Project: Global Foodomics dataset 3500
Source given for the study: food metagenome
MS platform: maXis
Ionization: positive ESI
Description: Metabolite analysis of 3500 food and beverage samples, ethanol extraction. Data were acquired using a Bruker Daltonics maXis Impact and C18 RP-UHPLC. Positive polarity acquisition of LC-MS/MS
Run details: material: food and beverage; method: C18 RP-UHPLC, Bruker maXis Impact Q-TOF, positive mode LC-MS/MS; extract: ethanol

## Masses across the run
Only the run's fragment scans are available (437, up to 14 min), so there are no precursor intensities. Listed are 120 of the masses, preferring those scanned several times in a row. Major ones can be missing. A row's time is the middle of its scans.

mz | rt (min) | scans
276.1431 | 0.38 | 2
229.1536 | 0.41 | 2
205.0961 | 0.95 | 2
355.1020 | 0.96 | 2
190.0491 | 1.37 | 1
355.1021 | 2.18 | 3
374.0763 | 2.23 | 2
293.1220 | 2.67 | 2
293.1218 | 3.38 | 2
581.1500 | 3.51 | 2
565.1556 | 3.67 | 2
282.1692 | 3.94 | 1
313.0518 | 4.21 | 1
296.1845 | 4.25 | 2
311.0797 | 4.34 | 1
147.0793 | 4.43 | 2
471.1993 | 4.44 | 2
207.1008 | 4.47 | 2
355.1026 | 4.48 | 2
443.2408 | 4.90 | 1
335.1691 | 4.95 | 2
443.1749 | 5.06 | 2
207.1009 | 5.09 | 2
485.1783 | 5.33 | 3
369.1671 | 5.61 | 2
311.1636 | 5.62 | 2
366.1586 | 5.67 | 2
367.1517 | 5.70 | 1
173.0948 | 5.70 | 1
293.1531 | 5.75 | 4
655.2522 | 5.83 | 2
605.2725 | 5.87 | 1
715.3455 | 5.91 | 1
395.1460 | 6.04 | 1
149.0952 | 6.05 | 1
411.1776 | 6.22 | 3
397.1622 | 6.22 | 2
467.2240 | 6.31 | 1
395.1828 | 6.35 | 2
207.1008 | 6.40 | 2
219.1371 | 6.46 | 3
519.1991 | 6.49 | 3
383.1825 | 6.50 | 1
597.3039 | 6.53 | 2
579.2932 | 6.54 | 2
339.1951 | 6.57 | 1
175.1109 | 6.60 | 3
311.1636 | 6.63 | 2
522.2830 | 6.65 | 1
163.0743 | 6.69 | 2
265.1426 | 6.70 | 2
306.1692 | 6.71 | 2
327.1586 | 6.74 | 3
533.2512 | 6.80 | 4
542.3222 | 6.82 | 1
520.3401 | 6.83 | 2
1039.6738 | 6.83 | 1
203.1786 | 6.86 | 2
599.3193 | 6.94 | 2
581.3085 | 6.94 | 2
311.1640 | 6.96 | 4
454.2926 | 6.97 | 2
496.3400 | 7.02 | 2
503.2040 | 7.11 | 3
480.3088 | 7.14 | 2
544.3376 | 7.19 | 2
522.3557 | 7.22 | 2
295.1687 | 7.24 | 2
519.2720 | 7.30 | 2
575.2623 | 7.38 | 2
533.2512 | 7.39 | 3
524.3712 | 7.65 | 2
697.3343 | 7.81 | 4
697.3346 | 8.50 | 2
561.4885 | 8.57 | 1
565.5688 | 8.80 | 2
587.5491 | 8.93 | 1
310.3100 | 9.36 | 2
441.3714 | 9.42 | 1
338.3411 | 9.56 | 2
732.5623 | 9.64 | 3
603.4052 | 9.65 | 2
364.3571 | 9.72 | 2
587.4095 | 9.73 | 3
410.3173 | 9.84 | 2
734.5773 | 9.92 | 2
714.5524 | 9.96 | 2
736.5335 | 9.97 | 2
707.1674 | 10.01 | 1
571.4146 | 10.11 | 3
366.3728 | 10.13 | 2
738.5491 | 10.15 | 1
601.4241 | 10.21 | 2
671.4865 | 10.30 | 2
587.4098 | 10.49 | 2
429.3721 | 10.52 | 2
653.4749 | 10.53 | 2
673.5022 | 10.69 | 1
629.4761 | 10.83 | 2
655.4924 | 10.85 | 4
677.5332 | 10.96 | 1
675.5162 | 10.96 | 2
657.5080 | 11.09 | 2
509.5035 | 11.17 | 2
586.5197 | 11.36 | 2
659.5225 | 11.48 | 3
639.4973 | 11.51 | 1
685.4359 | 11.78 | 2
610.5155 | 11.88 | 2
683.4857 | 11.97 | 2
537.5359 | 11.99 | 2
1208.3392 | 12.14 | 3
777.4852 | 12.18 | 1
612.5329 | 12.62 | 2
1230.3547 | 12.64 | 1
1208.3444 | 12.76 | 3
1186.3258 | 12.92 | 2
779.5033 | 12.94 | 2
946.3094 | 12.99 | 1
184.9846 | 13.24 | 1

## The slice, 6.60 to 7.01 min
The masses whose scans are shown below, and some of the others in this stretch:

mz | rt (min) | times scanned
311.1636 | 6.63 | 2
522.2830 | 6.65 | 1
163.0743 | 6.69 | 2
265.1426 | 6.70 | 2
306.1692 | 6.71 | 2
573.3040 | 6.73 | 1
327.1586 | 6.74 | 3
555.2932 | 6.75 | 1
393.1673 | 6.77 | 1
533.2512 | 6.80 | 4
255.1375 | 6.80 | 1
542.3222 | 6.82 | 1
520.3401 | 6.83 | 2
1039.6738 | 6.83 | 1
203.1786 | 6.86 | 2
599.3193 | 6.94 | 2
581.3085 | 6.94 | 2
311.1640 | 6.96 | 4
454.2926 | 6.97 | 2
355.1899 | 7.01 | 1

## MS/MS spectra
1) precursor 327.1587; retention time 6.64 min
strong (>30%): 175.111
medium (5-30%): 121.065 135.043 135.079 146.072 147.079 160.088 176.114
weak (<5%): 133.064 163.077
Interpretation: Level 3: related to the [M+H]+ ion of 3-methoxy-4-[1-(3,4,5-trimethoxyphenyl)propan-2-yloxy]benzaldehyde, COc1cc(C=O)ccc1OC(C)Cc1cc(OC)c(OC)c(OC)c1, with -H2O2 (-34.0055 Da). 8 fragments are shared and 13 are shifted. Likely C20H22O4, observed as [M+H]+. The link is tentative.
Peak formulas, by exact mass: 175.111 = C12H15O+ | 147.079 = C10H11O+ | 135.079 = C9H11O+ | 135.043 = C8H7O2+ | 133.064 = C9H9O+ | 121.065 = C8H9O+

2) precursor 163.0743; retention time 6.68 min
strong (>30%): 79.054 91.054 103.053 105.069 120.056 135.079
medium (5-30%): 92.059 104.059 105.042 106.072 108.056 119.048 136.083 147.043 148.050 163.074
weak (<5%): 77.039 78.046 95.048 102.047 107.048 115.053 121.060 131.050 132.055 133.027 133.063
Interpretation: Composition C10H11O2+; not identified further.
Peak formulas, by exact mass: 163.074 = C10H11O2+ (precursor) | 147.043 = C9H7O2+ | 135.079 = C9H11O+ | 133.063 = C9H9O+ | 131.050 = C9H7O+ | 119.048 = C8H7O+ | 107.048 = C7H7O+ | 105.069 = C8H9+ | 103.053 = C8H7+ | 91.054 = C7H7+ | 79.054 = C6H7+

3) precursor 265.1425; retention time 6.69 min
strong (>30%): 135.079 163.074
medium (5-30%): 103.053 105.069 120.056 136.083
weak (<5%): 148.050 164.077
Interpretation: Ion C15H21O4+, likely [M+H]+ of C15H20O4; structure open.
Peak formulas, by exact mass: 163.074 = C10H11O2+ | 135.079 = C9H11O+ | 105.069 = C8H9+ | 103.053 = C8H7+

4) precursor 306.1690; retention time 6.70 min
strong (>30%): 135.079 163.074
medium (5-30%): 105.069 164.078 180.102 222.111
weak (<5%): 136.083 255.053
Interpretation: Best ion formula, uncertain: C17H24NO4+.
Peak formulas, by exact mass: 222.111 = C12H16NO3+ | 180.102 = C10H14NO2+ | 163.074 = C10H11O2+ | 135.079 = C9H11O+ | 105.069 = C8H9+

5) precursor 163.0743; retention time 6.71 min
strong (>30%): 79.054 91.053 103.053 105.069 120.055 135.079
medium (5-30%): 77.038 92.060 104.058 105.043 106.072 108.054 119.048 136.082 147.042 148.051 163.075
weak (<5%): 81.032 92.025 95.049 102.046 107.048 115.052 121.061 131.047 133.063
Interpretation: Composition C10H11O2+; not identified further.
Peak formulas, by exact mass: 163.075 = C10H11O2+ (precursor) | 147.042 = C9H7O2+ | 135.079 = C9H11O+ | 133.063 = C9H9O+ | 131.047 = C9H7O+ | 119.048 = C8H7O+ | 115.052 = C9H7+ | 105.069 = C8H9+ | 103.053 = C8H7+ | 95.049 = C6H7O+ | 91.053 = C7H7+ | 79.054 = C6H7+ | 77.038 = C6H5+

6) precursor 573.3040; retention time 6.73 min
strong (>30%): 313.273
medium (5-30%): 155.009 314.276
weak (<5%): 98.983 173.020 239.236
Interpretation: Probably LPI 16:0, C25H49O12P, as [M+H]+.
Peak formulas, by exact mass: 313.273 = C19H37O3+ | 239.236 = C16H31O+ | 155.009 = C3H8O5P+

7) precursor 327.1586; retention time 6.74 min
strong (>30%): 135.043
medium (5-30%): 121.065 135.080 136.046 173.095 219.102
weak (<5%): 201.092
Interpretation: [M+H]+ of C20H22O4, probably 1,4-bis(4-methoxyphenyl)-2,3-dimethylbutane-1,4-dione, COc1ccc(C(=O)C(C)C(C)C(=O)c2ccc(OC)cc2)cc1.
Chance of each structure for C20H22O4 [M+H]+: 74% 1,4-bis(4-methoxyphenyl)-2,3-dimethylbutane-1,4-dione, COc1ccc(C(=O)C(C)C(C)C(=O)c2ccc(OC)cc2)cc1 | 4% 5,5-bis(4-methoxyphenyl)-3,4-dimethyloxolan-2-one, COc1ccc(C2(c3ccc(OC)cc3)OC(=O)C(C)C2C)cc1 | 22% other
Peak formulas, by exact mass: 219.102 = C13H15O3+ (piece *C(=O)C(C)C(C)C(=O)c1ccc(OC)cc1) | 173.095 = C12H13O+ | 135.080 = C9H11O+ | 135.043 = C8H7O2+ methylenedioxybenzyl or methoxybenzoyl | 121.065 = C8H9O+

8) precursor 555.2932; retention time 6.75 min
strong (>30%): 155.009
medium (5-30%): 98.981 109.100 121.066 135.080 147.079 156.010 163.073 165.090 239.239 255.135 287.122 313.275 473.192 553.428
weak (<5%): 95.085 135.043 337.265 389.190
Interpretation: Tentatively the lipid LPI 16:0 (C25H49O12P, [M+H-H2O]+).
Peak formulas, by exact mass: 313.275 = C19H37O3+ | 287.122 = C10H24O7P+ | 165.090 = C10H13O2+ | 163.073 = C10H11O2+ | 155.009 = C3H8O5P+ | 147.079 = C10H11O+ | 135.080 = C9H11O+ | 135.043 = C8H7O2+ | 121.066 = C8H9O+ | 109.100 = C8H13+ | 95.085 = C7H11+

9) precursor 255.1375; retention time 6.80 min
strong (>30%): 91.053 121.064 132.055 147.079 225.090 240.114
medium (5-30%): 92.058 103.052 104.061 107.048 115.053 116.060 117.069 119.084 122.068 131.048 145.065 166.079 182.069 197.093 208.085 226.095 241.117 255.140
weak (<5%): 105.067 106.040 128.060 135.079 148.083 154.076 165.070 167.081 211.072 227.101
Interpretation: Composition C17H19O2+; not identified further.
Peak formulas, by exact mass: 225.090 = C15H13O2+ | 211.072 = C14H11O2+ | 197.093 = C14H13O+ | 165.070 = C13H9+ | 147.079 = C10H11O+ | 145.065 = C10H9O+ | 135.079 = C9H11O+ | 131.048 = C9H7O+ | 121.064 = C8H9O+ | 119.084 = C9H11+ | 117.069 = C9H9+ | 115.053 = C9H7+ | 107.048 = C7H7O+ | 103.052 = C8H7+ | 91.053 = C7H7+

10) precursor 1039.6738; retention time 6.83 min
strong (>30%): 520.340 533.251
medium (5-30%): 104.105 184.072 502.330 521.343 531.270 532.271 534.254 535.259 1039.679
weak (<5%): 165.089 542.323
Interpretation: Best ion formula, uncertain: C52H101N2O14P2+. This scan alone may not settle the call. Much of the strong signal is not assigned to this ion.

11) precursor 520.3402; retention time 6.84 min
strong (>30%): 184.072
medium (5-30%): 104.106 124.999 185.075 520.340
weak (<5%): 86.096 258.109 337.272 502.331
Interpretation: Level 3: LPC 18:2 | C26H50NO7P | [M+H]+. The chain is known only by its carbons and double bonds.
Peak formulas, by exact mass: 520.340 = C26H51NO7P+ (precursor) | 124.999 = C2H6O4P+ | 104.106 = C5H14NO+ | 86.096 = C5H12N+

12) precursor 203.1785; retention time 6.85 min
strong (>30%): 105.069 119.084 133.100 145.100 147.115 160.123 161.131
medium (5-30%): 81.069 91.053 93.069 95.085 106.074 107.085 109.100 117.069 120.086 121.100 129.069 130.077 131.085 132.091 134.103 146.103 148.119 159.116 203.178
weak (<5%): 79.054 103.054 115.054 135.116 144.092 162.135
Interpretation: Composition C15H23+; not identified further.
Peak formulas, by exact mass: 203.178 = C15H23+ (precursor) | 161.131 = C12H17+ | 159.116 = C12H15+ | 147.115 = C11H15+ | 145.100 = C11H13+ | 133.100 = C10H13+ | 131.085 = C10H11+ | 121.100 = C9H13+ | 119.084 = C9H11+ | 117.069 = C9H9+ | 109.100 = C8H13+ | 107.085 = C8H11+ | 105.069 = C8H9+ | 95.085 = C7H11+ | 93.069 = C7H9+ | 91.053 = C7H7+ | 81.069 = C6H9+

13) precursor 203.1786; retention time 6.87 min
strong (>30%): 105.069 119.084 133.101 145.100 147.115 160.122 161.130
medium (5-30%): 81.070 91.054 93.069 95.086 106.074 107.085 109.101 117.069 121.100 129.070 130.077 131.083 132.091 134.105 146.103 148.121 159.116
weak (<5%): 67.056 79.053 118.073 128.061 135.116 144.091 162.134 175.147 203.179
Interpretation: Composition C15H23+; not identified further.
Peak formulas, by exact mass: 203.179 = C15H23+ (precursor) | 175.147 = C13H19+ | 161.130 = C12H17+ | 159.116 = C12H15+ | 147.115 = C11H15+ | 145.100 = C11H13+ | 133.101 = C10H13+ | 131.083 = C10H11+ | 121.100 = C9H13+ | 119.084 = C9H11+ | 117.069 = C9H9+ | 109.101 = C8H13+ | 107.085 = C8H11+ | 105.069 = C8H9+ | 95.086 = C7H11+ | 93.069 = C7H9+ | 91.054 = C7H7+ | 81.070 = C6H9+ | 79.053 = C6H7+

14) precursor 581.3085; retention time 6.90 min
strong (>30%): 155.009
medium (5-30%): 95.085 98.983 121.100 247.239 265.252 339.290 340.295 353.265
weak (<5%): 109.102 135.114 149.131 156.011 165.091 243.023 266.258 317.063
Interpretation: Tentatively the lipid LPI 18:1 (C27H51O12P, [M+H-H2O]+).
Peak formulas, by exact mass: 353.265 = C21H37O4+ | 339.290 = C21H39O3+ | 265.252 = C18H33O+ | 247.239 = C18H31+ | 165.091 = C10H13O2+ | 155.009 = C3H8O5P+ | 149.131 = C11H17+ | 121.100 = C9H13+ | 98.983 = H4O4P+ | 95.085 = C7H11+

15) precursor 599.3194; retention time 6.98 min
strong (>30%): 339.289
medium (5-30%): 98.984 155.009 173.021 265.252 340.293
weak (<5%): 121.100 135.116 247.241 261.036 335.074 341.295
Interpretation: Appears at about the same time as scan 14, and together they fit one molecule, C27H51O12P, as [M+H-H2O]+ there and [M+H]+ here. That would make the ion C27H52O12P+.
Peak formulas, by exact mass: 339.289 = C21H39O3+ | 265.252 = C18H33O+ | 247.241 = C18H31+ | 155.009 = C3H8O5P+ | 98.984 = H4O4P+

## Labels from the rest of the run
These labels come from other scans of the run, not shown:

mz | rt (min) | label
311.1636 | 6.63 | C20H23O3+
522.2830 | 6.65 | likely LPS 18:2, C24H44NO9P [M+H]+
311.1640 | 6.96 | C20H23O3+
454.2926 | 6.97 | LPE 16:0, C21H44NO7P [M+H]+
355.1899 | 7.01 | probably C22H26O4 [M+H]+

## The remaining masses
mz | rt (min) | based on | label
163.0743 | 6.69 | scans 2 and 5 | C10H11O2+
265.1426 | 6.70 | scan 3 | probably C15H20O4 [M+H]+
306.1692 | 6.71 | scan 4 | tentatively C17H24NO4+
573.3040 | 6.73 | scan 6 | likely LPI 16:0, C25H49O12P [M+H]+
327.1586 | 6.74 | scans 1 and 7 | likely 1,4-bis(4-methoxyphenyl)-2,3-dimethylbutane-1,4-dione, C20H22O4 [M+H]+
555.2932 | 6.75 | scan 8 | tentatively LPI 16:0, C25H49O12P [M+H-H2O]+
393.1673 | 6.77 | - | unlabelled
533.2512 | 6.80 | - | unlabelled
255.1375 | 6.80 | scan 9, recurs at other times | C17H19O2+ (perhaps background, or a peak's tail)
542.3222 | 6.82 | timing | probably [M+Na]+ of the molecule that gives 520.3401 (LPC 18:2)
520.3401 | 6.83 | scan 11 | LPC 18:2, C26H50NO7P [M+H]+
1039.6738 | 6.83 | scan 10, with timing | probably [2M+H]+ of the molecule that gives 520.3401 (LPC 18:2)
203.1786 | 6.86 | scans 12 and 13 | C15H23+
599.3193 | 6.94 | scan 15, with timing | probably [M+H]+ of the molecule that gives 581.3085 (tentatively LPI 18:1)
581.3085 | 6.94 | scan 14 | tentatively LPI 18:1, C27H51O12P [M+H-H2O]+

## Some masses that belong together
- At 6.83 min, 3 masses probably come from one molecule, LPC 18:2 (C26H50NO7P): 520.3401 [M+H]+, 542.3222 [M+Na]+ and 1039.6738 [2M+H]+.
- At 6.94 min, 2 masses probably come from one molecule, tentatively LPI 18:1 (C27H51O12P): 581.3085 [M+H-H2O]+ and 599.3193 [M+H]+.